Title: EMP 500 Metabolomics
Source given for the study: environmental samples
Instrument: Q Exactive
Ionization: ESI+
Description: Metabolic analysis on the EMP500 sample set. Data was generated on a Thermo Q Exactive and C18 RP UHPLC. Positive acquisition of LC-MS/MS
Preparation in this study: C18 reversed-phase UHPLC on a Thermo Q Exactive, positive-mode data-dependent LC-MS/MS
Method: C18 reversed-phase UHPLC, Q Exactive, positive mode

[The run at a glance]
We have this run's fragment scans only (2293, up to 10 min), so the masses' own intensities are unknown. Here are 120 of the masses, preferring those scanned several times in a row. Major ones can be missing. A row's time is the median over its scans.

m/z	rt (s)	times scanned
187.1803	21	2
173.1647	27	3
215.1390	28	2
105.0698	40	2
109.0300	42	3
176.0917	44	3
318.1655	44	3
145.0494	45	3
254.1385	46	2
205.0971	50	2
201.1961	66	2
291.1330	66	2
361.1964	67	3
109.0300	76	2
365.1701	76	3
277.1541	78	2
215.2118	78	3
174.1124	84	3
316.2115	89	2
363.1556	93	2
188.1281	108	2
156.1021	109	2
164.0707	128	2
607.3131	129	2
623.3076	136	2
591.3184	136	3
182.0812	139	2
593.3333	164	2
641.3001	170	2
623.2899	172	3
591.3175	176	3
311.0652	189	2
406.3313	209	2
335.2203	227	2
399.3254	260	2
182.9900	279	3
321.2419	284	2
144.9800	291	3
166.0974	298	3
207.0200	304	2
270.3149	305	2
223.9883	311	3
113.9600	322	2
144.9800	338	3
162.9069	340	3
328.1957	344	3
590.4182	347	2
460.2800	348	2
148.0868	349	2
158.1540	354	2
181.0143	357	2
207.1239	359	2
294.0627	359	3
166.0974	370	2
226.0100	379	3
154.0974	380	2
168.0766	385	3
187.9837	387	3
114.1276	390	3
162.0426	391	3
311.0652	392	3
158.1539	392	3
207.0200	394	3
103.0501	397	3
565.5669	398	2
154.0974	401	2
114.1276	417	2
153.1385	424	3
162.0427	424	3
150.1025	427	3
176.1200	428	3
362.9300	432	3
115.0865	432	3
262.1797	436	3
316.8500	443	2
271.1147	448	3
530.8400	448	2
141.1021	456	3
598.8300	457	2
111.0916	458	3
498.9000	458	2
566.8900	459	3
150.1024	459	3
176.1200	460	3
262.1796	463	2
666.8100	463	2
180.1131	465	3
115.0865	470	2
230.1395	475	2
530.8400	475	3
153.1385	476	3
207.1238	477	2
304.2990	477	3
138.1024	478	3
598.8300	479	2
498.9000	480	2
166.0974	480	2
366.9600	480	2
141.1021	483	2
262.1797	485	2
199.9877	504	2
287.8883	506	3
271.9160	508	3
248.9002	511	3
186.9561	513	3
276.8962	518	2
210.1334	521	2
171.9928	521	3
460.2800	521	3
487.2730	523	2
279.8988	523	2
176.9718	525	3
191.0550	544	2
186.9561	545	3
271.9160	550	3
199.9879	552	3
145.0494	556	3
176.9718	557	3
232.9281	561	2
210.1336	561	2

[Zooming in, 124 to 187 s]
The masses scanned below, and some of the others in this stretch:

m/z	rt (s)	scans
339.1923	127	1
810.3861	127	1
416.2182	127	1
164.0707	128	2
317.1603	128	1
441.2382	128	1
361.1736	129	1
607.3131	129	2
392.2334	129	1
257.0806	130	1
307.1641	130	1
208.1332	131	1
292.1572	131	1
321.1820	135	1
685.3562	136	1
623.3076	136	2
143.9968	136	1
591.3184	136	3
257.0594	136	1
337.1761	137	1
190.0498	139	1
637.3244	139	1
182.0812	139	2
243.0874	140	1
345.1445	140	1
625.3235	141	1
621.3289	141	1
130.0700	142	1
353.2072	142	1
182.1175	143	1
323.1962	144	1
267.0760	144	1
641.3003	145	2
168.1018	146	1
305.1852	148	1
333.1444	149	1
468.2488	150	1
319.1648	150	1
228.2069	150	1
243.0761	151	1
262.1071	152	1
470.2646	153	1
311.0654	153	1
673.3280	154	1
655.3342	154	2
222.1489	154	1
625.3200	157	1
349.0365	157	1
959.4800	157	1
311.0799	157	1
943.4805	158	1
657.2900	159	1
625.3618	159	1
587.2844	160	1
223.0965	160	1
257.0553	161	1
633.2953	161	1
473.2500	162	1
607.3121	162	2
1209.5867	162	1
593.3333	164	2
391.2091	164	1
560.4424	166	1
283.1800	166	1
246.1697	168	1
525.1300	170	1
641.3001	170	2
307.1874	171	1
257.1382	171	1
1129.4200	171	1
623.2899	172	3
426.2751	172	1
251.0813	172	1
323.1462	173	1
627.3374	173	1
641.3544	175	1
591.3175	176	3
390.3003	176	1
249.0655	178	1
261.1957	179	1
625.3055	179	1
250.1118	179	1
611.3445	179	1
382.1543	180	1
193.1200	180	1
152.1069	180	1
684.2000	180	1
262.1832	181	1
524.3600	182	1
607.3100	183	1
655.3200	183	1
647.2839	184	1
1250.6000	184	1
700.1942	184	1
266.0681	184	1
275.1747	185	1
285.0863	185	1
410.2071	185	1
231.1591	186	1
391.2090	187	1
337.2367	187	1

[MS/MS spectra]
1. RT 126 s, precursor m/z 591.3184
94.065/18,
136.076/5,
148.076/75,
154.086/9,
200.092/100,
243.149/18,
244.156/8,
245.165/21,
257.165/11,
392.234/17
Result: Ion C33H43N4O6+, likely [M+H]+ of C33H42N4O6; structure open.
Assigned peaks:
  392.234 C24H30N3O2+
  257.165 C16H21N2O+
  245.165 C15H21N2O+
  243.149 C15H19N2O+
  200.092 C9H14NO4+
  154.086 C8H12NO2+
  148.076 C9H10NO+
  136.076 C8H10NO+
  94.065 C6H8N+

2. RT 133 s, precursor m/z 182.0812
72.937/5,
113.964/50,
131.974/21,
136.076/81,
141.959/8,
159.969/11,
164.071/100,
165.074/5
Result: Ion C9H12NO3+, likely [M+H]+ of C9H11NO3; structure open.
Assigned peaks:
  164.071 C9H10NO2+
  136.076 C8H10NO+

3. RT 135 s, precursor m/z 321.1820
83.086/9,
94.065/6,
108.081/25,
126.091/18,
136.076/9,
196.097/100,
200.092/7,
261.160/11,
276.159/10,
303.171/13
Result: Ion formula probably C17H25N2O4+.
Assigned peaks:
  303.171 C17H23N2O3+
  276.159 C16H22NO3+
  261.160 C15H21N2O2+
  200.092 C9H14NO4+
  196.097 C10H14NO3+
  136.076 C8H10NO+
  126.091 C7H12NO+
  108.081 C7H10N+
  94.065 C6H8N+
  83.086 C6H11+

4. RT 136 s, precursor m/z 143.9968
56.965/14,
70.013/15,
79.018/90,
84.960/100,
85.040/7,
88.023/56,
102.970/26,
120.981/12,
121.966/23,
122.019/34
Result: Small ions: 79.018 C5H3O+.

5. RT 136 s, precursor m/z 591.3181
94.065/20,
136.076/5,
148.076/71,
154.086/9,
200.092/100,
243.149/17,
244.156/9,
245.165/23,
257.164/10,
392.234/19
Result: Ion C33H43N4O6+, likely [M+H]+ of C33H42N4O6; structure open.
Assigned peaks:
  392.234 C24H30N3O2+
  257.164 C16H21N2O+
  245.165 C15H21N2O+
  243.149 C15H19N2O+
  200.092 C9H14NO4+
  154.086 C8H12NO2+
  148.076 C9H10NO+
  136.076 C8H10NO+
  94.065 C6H8N+

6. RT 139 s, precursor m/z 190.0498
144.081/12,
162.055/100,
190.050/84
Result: Ion C10H8NO3+, likely [M+H]+ of C10H7NO3; structure open. Likely class: Quinolines and derivatives.
Assigned peaks:
  190.050 C10H8NO3+ precursor
  162.055 C9H8NO2+

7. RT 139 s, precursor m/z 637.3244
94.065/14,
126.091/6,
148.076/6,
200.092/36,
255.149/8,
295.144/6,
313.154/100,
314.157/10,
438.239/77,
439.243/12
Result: Small ions: 126.091 C7H12NO+, 94.065 C6H8N+.

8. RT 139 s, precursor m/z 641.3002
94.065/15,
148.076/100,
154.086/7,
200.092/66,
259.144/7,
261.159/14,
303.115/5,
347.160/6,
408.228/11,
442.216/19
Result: Small ions: 154.086 C8H12NO2+, 94.065 C6H8N+.

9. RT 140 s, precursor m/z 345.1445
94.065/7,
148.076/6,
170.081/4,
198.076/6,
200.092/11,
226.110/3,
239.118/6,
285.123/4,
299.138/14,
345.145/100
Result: Ion formula C18H21N2O5+; adduct and structure open.
Assigned peaks:
  345.145 C18H21N2O5+ precursor
  299.138 C17H19N2O3+
  285.123 C16H17N2O3+
  239.118 C15H15N2O+
  226.110 C14H14N2O+•
  200.092 C9H14NO4+
  198.076 C9H12NO4+
  170.081 C8H12NO3+
  148.076 C9H10NO+
  94.065 C6H8N+

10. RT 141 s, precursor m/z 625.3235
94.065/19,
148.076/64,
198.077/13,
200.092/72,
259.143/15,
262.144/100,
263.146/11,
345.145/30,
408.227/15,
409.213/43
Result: Small ions: 94.065 C6H8N+.

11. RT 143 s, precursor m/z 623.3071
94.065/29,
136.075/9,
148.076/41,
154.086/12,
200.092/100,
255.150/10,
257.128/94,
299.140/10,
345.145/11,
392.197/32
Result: Ion C33H43N4O8+, likely [M+H]+ of C33H42N4O8; structure open. A better scan would help confirm this.
Assigned peaks:
  392.197 C23H26N3O3+
  345.145 C18H21N2O5+
  299.140 C17H19N2O3+
  257.128 C15H17N2O2+
  255.150 C16H19N2O+
  200.092 C9H14NO4+
  154.086 C8H12NO2+
  148.076 C9H10NO+
  136.075 C8H10NO+
  94.065 C6H8N+

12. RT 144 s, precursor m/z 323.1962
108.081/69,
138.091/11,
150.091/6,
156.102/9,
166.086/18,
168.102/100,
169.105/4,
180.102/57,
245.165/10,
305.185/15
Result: Ion formula probably C17H27N2O4+.
Assigned peaks:
  305.185 C17H25N2O3+
  245.165 C15H21N2O+
  180.102 C10H14NO2+
  168.102 C9H14NO2+
  166.086 C9H12NO2+
  156.102 C8H14NO2+
  150.091 C9H12NO+
  138.091 C8H12NO+
  108.081 C7H10N+

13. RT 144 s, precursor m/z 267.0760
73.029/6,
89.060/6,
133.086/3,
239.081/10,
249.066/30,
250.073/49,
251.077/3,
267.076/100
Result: Ion C15H11N2O3+, likely [M+H]+ of C15H10N2O3; structure open.
Chance of each structure for C15H10N2O3 [M+H]+:
  COc1ccc2c3cc[n+]([O-])c4ccc(=O)n(c2c1)c34, p=0.04
  2,12-dihydroxybenzimidazolo[2,1-a]isoquinolin-3-one, O=c1cc2ccn3c4ccccc4n(O)c3c-2cc1O, p=0.04
  [O-][n+]1c2c(O)cccc2cc2c1c1ccccc1n2O (in silico), p=0.03
  none of these, p=0.89
Assigned peaks:
  267.076 C15H11N2O3+ precursor
  250.073 C15H10N2O2+•
  249.066 C15H9N2O2+
  239.081 C14H11N2O2+
  73.029 C3H5O2+

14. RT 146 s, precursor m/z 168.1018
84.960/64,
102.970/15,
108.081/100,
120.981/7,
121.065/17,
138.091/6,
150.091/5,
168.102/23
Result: Ion C9H14NO2+, likely [M+H]+ of C9H13NO2; structure open.
Assigned peaks:
  168.102 C9H14NO2+ precursor
  150.091 C9H12NO+
  138.091 C8H12NO+
  121.065 C8H9O+
  108.081 C7H10N+

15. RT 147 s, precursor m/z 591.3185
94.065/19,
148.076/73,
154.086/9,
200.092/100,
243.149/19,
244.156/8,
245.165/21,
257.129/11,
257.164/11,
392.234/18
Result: Ion C33H43N4O6+, likely [M+H]+ of C33H42N4O6; structure open.
Assigned peaks:
  392.234 C24H30N3O2+
  257.164 C16H21N2O+
  257.129 C15H17N2O2+
  245.165 C15H21N2O+
  243.149 C15H19N2O+
  200.092 C9H14NO4+
  154.086 C8H12NO2+
  148.076 C9H10NO+
  94.065 C6H8N+

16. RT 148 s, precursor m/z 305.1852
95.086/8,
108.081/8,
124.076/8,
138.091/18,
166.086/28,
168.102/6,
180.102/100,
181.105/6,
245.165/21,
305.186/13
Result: Ion formula C17H25N2O3+; adduct and structure open.
Assigned peaks:
  305.186 C17H25N2O3+ precursor
  245.165 C15H21N2O+
  180.102 C10H14NO2+
  168.102 C9H14NO2+
  166.086 C9H12NO2+
  138.091 C8H12NO+
  124.076 C7H10NO+
  108.081 C7H10N+
  95.086 C7H11+

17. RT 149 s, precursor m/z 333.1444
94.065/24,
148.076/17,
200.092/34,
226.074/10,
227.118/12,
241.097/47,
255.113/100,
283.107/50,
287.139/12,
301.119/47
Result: Ion C17H21N2O5+, likely [M+H]+ of C17H20N2O5; structure open.
Assigned peaks:
  301.119 C16H17N2O4+
  287.139 C16H19N2O3+
  283.107 C16H15N2O3+
  255.113 C15H15N2O2+
  241.097 C14H13N2O2+
  227.118 C14H15N2O+
  226.074 C13H10N2O2+•
  200.092 C9H14NO4+
  148.076 C9H10NO+
  94.065 C6H8N+

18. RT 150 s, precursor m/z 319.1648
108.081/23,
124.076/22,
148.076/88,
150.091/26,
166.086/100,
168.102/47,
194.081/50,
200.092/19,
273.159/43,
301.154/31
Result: Ion C17H23N2O4+, likely [M+H]+ of C17H22N2O4; structure open.
Assigned peaks:
  301.154 C17H21N2O3+
  273.159 C16H21N2O2+
  200.092 C9H14NO4+
  194.081 C10H12NO3+
  168.102 C9H14NO2+
  166.086 C9H12NO2+
  150.091 C9H12NO+
  148.076 C9H10NO+
  124.076 C7H10NO+
  108.081 C7H10N+

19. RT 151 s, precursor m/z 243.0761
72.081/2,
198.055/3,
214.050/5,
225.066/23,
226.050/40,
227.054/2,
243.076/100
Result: Ion C13H11N2O3+, likely [M+H]+ of C13H10N2O3; structure open.
Assigned peaks:
  243.076 C13H11N2O3+ precursor
  226.050 C13H8NO3+
  225.066 C13H9N2O2+
  214.050 C12H8NO3+
  198.055 C12H8NO2+

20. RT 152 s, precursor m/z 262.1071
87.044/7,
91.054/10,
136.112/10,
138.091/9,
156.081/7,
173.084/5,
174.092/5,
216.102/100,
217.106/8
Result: Ion C14H16NO4+, likely [M+H]+ of C14H15NO4; structure open.
Assigned peaks:
  216.102 C13H14NO2+
  174.092 C11H12NO+
  156.081 C11H10N+
  138.091 C8H12NO+
  91.054 C7H7+
  87.044 C4H7O2+

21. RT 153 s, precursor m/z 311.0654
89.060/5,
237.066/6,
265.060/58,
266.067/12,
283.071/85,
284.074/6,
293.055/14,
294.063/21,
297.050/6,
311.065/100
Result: Ion C16H11N2O5+, likely [M+H]+ of C16H10N2O5; structure open.
Assigned peaks:
  311.065 C16H11N2O5+ precursor
  297.050 C15H9N2O5+
  294.063 C16H10N2O4+•
  293.055 C16H9N2O4+
  283.071 C15H11N2O4+
  265.060 C15H9N2O3+
  237.066 C14H9N2O2+

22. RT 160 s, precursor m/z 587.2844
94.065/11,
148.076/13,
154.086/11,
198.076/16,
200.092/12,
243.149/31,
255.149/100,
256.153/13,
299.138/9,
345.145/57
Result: Ion C33H39N4O6+, likely [M+H]+ of C33H38N4O6; structure open.
Assigned peaks:
  345.145 C18H21N2O5+
  299.138 C17H19N2O3+
  255.149 C16H19N2O+
  243.149 C15H19N2O+
  200.092 C9H14NO4+
  198.076 C9H12NO4+
  154.086 C8H12NO2+
  148.076 C9H10NO+
  94.065 C6H8N+

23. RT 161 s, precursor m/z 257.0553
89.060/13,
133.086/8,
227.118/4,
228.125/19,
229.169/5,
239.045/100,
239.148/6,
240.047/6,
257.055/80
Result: Ion C13H9N2O4+, likely [M+H]+ of C13H8N2O4; structure open.
Chance of each structure for C13H8N2O4 [M+H]+:
  Phenacein, O=C(O)c1cc(O)cc2nc3c(O)cccc3nc12, p=0.08
  O=C(O)c1cccc2nc3c(O)ccc(O)c3nc12 (in silico), p=0.07
  2,9-dihydroxyphenazine-1-carboxylic acid, O=C(O)c1c(O)ccc2nc3cccc(O)c3nc12, p=0.05
  O=C(O)c1cccc2nc3c(O)c(O)ccc3nc12 (in silico), p=0.04
  none of these, p=0.76
Assigned peaks:
  257.055 C13H9N2O4+ precursor
  239.045 C13H7N2O3+

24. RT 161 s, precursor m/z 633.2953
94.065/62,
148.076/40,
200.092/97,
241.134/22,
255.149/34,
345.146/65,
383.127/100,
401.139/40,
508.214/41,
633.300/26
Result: Small ions: 94.065 C6H8N+. Formula candidates: C39H41N2O6+, score 0.18.

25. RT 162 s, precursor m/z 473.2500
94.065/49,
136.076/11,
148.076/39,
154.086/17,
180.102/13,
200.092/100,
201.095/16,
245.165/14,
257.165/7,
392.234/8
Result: Small ions: 154.086 C8H12NO2+, 136.076 C8H10NO+, 94.065 C6H8N+.

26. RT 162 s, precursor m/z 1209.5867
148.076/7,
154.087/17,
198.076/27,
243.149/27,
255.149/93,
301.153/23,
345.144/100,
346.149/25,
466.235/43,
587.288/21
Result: Ion C66H81N8O14+, likely [2M+H]+ of C33H40N4O7; structure open. Another ion of the same compound would help confirm this.
Assigned peaks:
  301.153 C13H17N8O+
  255.149 C16H19N2O+
  243.149 C15H19N2O+
  198.076 C9H12NO4+
  154.087 C8H12NO2+
  148.076 C9H10NO+

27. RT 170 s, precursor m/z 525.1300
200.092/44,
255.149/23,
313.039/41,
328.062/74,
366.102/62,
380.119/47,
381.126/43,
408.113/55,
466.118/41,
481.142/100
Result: Losses from the precursor: CO2 to 481.142.

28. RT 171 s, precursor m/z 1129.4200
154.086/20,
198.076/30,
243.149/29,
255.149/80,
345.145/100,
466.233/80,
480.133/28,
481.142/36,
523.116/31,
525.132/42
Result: Small ions: 154.086 C8H12NO2+.

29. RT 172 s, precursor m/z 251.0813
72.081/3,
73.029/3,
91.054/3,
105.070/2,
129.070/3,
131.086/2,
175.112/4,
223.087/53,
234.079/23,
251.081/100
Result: Ion C15H11N2O2+, likely [M+H]+ of C15H10N2O2; structure open.
Chance of each structure for C15H10N2O2 [M+H]+:
  5-hydroxy-10H-indolo[3,2-b]quinolin-11-one, O=c1c2ccccc2n(O)c2c1[nH]c1ccccc12, p=0.41
  O=c1c2ccccc2[nH]c2c1[nH]c1ccc(O)cc12 (in silico), p=0.04
  none of these, p=0.55
Assigned peaks:
  251.081 C15H11N2O2+ precursor
  234.079 C15H10N2O+•
  223.087 C14H11N2O+
  91.054 C7H7+
  73.029 C3H5O2+

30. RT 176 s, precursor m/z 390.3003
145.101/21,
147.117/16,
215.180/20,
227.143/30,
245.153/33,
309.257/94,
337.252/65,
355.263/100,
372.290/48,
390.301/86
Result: Ion formula C24H40NO3+; adduct and structure open. Likely class: Steroids and steroid derivatives.
Assigned peaks:
  390.301 C24H40NO3+ precursor
  372.290 C24H38NO2+
  355.263 C24H35O2+
  337.252 C24H33O+
  309.257 C23H33+
  245.153 C16H21O2+
  215.180 C16H23+
  147.117 C11H15+
  145.101 C11H13+

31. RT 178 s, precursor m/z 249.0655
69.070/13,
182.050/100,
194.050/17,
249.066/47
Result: Ion formula probably C15H9N2O2+. Another ion of the same compound would help confirm this. Some main peaks are unassigned, so the spectrum may be mixed.

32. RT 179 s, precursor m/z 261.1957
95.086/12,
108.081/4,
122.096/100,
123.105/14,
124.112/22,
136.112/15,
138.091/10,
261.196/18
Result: Ion formula C16H25N2O+; adduct and structure open.
Assigned peaks:
  261.196 C16H25N2O+ precursor
  138.091 C8H12NO+
  136.112 C9H14N+
  124.112 C8H14N+
  122.096 C8H12N+
  108.081 C7H10N+
  95.086 C7H11+

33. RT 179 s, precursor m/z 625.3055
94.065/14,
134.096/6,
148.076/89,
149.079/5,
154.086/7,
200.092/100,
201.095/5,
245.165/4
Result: Ion C33H45N4O6S+, likely [M+H]+ of C33H44N4O6S; structure open.
Assigned peaks:
  245.165 C15H21N2O+
  200.092 C9H14NO4+
  154.086 C8H12NO2+
  148.076 C9H10NO+
  134.096 C9H12N+
  94.065 C6H8N+

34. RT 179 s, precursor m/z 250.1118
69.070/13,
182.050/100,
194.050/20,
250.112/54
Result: Ion formula C11H16N5S+; adduct and structure open.
Assigned peaks:
  250.112 C11H16N5S+ precursor
  194.050 C7H8N5S+
  182.050 C6H8N5S+
  69.070 C5H9+

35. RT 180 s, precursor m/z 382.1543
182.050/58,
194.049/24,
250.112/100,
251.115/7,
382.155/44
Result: Likely CSc1nc(NCC=C(C)C)c2ncn(C3OC(CO)C(O)C3O)c2n1 (C16H23N5O4S, [M+H]+).
Chance of each structure for C16H23N5O4S [M+H]+:
  CSc1nc(NCC=C(C)C)c2ncn(C3OC(CO)C(O)C3O)c2n1, p=0.75
  none of these, p=0.25
Assigned peaks:
  382.155 C16H24N5O4S+ precursor
  250.112 C11H16N5S+
  194.049 C7H8N5S+
  182.050 C6H8N5S+

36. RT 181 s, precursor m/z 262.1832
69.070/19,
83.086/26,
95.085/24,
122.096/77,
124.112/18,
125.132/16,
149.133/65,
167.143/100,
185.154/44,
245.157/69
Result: Formula only (level 4): ion C13H28NO2S+; adduct uncertain.
Assigned peaks:
  245.157 C13H25O2S+
  185.154 C11H21O2+
  167.143 C11H19O+
  149.133 C11H17+
  125.132 C9H17+
  124.112 C8H14N+
  122.096 C8H12N+
  95.085 C7H11+
  83.086 C6H11+
  69.070 C5H9+

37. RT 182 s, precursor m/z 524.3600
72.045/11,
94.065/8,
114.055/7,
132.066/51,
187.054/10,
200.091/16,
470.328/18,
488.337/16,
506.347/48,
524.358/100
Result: Ion C29H50NO7+, likely [M+H]+ of C29H49NO7; structure open.
Assigned peaks:
  524.358 C29H50NO7+ precursor
  506.347 C29H48NO6+
  488.337 C29H46NO5+
  470.328 C29H44NO4+
  200.091 C9H14NO4+
  132.066 C5H10NO3+
  114.055 C5H8NO2+
  94.065 C6H8N+
  72.045 C3H6NO+

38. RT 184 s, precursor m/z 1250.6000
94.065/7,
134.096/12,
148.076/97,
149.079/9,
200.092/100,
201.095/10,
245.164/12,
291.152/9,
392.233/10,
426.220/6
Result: Small ions: 134.096 C9H12N+, 94.065 C6H8N+.

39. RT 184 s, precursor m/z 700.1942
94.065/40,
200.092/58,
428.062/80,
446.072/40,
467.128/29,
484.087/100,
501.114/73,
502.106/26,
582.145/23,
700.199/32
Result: Small ions: 94.065 C6H8N+.

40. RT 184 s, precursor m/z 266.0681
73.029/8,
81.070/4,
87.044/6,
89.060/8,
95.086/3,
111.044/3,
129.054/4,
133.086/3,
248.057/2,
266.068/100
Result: Losses from the precursor: H2O to 248.057. Small ions: 133.086 C6H13O3+, 111.044 C6H7O2+, 95.086 C7H11+, 89.060 C4H9O2+, 87.044 C4H7O2+, 81.070 C6H9+, 73.029 C3H5O2+. Commonly read as 133.086 (polyethylene glycol unit), 89.060 (polyethylene glycol unit), though other structures fit. Formula candidates: C9H16NO6S+, score 0.20.

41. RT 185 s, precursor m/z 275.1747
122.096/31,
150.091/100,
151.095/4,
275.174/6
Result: Formula only (level 4): C16H22N2O2, [M+H]+.
Assigned peaks:
  275.174 C16H23N2O2+ precursor
  150.091 C9H12NO+
  122.096 C8H12N+

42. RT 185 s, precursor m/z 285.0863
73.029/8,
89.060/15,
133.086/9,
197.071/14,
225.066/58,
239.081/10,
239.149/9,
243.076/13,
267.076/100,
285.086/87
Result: Ion C15H13N2O4+, likely [M+H]+ of C15H12N2O4; structure open.
Assigned peaks:
  285.086 C15H13N2O4+ precursor
  267.076 C15H11N2O3+
  243.076 C13H11N2O3+
  239.081 C14H11N2O2+
  225.066 C13H9N2O2+
  197.071 C12H9N2O+
  73.029 C3H5O2+

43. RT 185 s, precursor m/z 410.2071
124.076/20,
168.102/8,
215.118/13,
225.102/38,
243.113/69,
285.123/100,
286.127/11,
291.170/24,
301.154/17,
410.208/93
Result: Ion formula C23H28N3O4+; adduct and structure open.
Assigned peaks:
  410.208 C23H28N3O4+ precursor
  301.154 C17H21N2O3+
  291.170 C16H23N2O3+
  285.123 C16H17N2O3+
  243.113 C14H15N2O2+
  225.102 C14H13N2O+
  215.118 C13H15N2O+
  168.102 C9H14NO2+
  124.076 C7H10NO+

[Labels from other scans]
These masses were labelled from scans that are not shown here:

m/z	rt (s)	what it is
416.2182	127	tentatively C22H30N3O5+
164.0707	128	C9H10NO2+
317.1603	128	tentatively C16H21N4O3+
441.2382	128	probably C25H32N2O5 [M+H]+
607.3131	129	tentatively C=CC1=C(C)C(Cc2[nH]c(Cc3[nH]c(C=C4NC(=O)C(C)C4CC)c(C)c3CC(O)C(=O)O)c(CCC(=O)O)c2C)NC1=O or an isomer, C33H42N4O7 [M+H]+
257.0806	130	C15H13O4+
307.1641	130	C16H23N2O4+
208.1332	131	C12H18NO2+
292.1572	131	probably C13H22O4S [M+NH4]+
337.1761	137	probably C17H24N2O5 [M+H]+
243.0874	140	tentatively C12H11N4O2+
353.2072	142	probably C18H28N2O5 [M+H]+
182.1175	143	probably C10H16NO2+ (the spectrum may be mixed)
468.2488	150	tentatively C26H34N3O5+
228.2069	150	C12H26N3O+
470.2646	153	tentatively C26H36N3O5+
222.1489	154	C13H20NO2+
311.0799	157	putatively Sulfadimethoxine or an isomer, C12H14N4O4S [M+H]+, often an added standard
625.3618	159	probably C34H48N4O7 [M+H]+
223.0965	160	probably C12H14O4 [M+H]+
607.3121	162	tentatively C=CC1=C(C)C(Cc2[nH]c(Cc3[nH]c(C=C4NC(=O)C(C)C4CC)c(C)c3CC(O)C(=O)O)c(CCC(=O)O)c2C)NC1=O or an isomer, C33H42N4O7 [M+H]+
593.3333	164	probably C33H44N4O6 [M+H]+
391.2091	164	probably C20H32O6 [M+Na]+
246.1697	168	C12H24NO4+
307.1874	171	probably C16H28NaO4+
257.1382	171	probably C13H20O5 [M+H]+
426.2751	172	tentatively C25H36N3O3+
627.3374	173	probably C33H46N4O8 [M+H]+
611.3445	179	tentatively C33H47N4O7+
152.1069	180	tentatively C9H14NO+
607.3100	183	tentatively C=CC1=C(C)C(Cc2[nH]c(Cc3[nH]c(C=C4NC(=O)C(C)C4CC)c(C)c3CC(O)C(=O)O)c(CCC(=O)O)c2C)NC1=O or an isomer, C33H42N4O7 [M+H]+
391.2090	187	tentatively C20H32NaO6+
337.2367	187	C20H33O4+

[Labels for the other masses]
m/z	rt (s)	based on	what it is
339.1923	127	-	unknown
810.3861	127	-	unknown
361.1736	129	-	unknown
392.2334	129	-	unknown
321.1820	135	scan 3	tentatively C17H25N2O4+
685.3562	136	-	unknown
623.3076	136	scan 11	probably C33H42N4O8 [M+H]+
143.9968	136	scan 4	unknown
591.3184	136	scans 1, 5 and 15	probably C33H42N4O6 [M+H]+
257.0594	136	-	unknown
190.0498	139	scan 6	probably C10H7NO3 [M+H]+
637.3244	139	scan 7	unknown
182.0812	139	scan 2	probably C9H11NO3 [M+H]+
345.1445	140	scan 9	C18H21N2O5+
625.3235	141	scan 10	unknown
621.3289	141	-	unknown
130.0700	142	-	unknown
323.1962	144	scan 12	tentatively C17H27N2O4+
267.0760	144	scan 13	probably C15H10N2O3 [M+H]+
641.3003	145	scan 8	unknown
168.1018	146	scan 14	probably C9H13NO2 [M+H]+
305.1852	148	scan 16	C17H25N2O3+
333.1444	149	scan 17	probably C17H20N2O5 [M+H]+
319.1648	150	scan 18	probably C17H22N2O4 [M+H]+
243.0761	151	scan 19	probably C13H10N2O3 [M+H]+
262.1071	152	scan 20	probably C14H15NO4 [M+H]+
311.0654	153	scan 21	probably C16H10N2O5 [M+H]+
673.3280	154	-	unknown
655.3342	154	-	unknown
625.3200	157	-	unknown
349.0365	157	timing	probably [M+K]+ of the molecule that gives 311.0799 (putatively Sulfadimethoxine or an isomer), often an added standard
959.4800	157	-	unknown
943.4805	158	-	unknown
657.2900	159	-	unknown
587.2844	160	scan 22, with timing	probably [M+H-H2O]+ of the molecule that gives 1209.5867 (C33H40N4O7)
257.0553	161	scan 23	probably C13H8N2O4 [M+H]+
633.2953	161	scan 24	unknown
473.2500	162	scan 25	unknown
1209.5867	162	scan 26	probably C33H40N4O7 [2M+H]+
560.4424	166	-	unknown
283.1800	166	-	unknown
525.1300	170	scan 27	unknown
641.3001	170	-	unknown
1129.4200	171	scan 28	unknown
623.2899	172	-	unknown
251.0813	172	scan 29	probably C15H10N2O2 [M+H]+
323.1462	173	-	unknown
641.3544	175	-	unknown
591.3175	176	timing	probably [M+H-2H2O]+ of the molecule that gives 627.3374 (C33H46N4O8)
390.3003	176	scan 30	C24H40NO3+
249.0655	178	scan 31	tentatively C15H9N2O2+ (the spectrum may be mixed)
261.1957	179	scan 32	C16H25N2O+
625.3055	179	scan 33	probably C33H44N4O6S [M+H]+
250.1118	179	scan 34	C11H16N5S+
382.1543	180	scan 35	likely CSc1nc(NCC=C(C)C)c2ncn(C3OC(CO)C(O)C3O)c2n1, C16H23N5O4S [M+H]+
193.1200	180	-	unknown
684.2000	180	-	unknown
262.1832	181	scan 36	C13H28NO2S+
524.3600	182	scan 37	probably C29H49NO7 [M+H]+
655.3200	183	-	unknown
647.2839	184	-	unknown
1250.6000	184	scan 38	unknown
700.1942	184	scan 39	unknown
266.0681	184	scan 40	unknown
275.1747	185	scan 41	probably C16H22N2O2 [M+H]+
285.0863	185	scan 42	probably C15H12N2O4 [M+H]+
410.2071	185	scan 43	C23H28N3O4+
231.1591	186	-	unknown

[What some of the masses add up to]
- At 157 s, 2 masses probably come from one molecule, putatively Sulfadimethoxine or an isomer (C12H14N4O4S), often an added standard: 311.0799 [M+H]+ and 349.0365 [M+K]+.
- At 162 s, 2 masses probably come from one molecule, C33H40N4O7: 1209.5867 [2M+H]+ and 587.2844 [M+H-H2O]+.
- At 173 s, 2 masses probably come from one molecule, C33H46N4O8: 627.3374 [M+H]+ and 591.3175 [M+H-2H2O]+.